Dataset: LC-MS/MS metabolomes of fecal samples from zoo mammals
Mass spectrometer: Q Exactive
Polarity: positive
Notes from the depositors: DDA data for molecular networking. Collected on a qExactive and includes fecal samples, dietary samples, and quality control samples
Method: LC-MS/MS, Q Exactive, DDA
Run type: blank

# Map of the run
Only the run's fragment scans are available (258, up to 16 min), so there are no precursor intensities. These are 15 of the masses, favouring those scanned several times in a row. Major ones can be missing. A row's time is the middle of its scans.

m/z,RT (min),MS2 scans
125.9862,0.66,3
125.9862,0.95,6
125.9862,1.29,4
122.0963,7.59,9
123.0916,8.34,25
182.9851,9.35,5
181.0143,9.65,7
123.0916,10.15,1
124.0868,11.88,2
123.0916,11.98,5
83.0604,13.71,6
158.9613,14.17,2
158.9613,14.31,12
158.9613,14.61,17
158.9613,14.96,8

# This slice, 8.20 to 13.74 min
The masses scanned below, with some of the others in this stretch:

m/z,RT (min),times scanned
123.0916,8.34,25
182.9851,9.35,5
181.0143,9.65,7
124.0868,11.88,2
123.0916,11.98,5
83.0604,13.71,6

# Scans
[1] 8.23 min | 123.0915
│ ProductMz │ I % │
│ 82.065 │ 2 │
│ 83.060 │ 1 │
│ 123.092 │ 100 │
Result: Composition C7H11N2+; not identified further. (p = 1.00).
Fragment ions: 123.092 C7H11N2+ precursor; 83.060 C4H7N2+; 82.065 C5H8N+

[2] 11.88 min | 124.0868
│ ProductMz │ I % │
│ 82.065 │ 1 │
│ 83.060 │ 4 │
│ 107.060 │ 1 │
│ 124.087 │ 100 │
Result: Composition C6H10N3+; not identified further. (p = 1.00).
Fragment ions: 124.087 C6H10N3+ precursor; 107.060 C6H7N2+; 83.060 C4H7N2+; 82.065 C5H8N+

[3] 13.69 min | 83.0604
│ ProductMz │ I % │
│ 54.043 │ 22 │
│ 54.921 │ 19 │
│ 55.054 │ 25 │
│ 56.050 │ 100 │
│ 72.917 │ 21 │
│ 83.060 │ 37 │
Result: Likely formula C4H6N2 ([M+H]+, ion C4H7N2+). (p = 0.98).
Fragment ions: 83.060 C4H7N2+ precursor; 56.050 C3H6N+
Ranked candidates for C4H6N2 [M+H]+: Fomepizole, Cc1cn[nH]c1, p=0.37; 4-methylimidazole, Cc1cnc[nH]1, p=0.07; 1-Methylimidazole, Cn1ccnc1, p=0.06; something else, p=0.50

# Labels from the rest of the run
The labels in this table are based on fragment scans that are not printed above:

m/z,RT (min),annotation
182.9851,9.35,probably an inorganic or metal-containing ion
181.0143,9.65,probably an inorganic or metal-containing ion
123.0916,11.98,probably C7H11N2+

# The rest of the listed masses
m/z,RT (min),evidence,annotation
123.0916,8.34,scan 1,C7H11N2+
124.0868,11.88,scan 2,C6H10N3+
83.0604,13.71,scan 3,probably C4H6N2 [M+H]+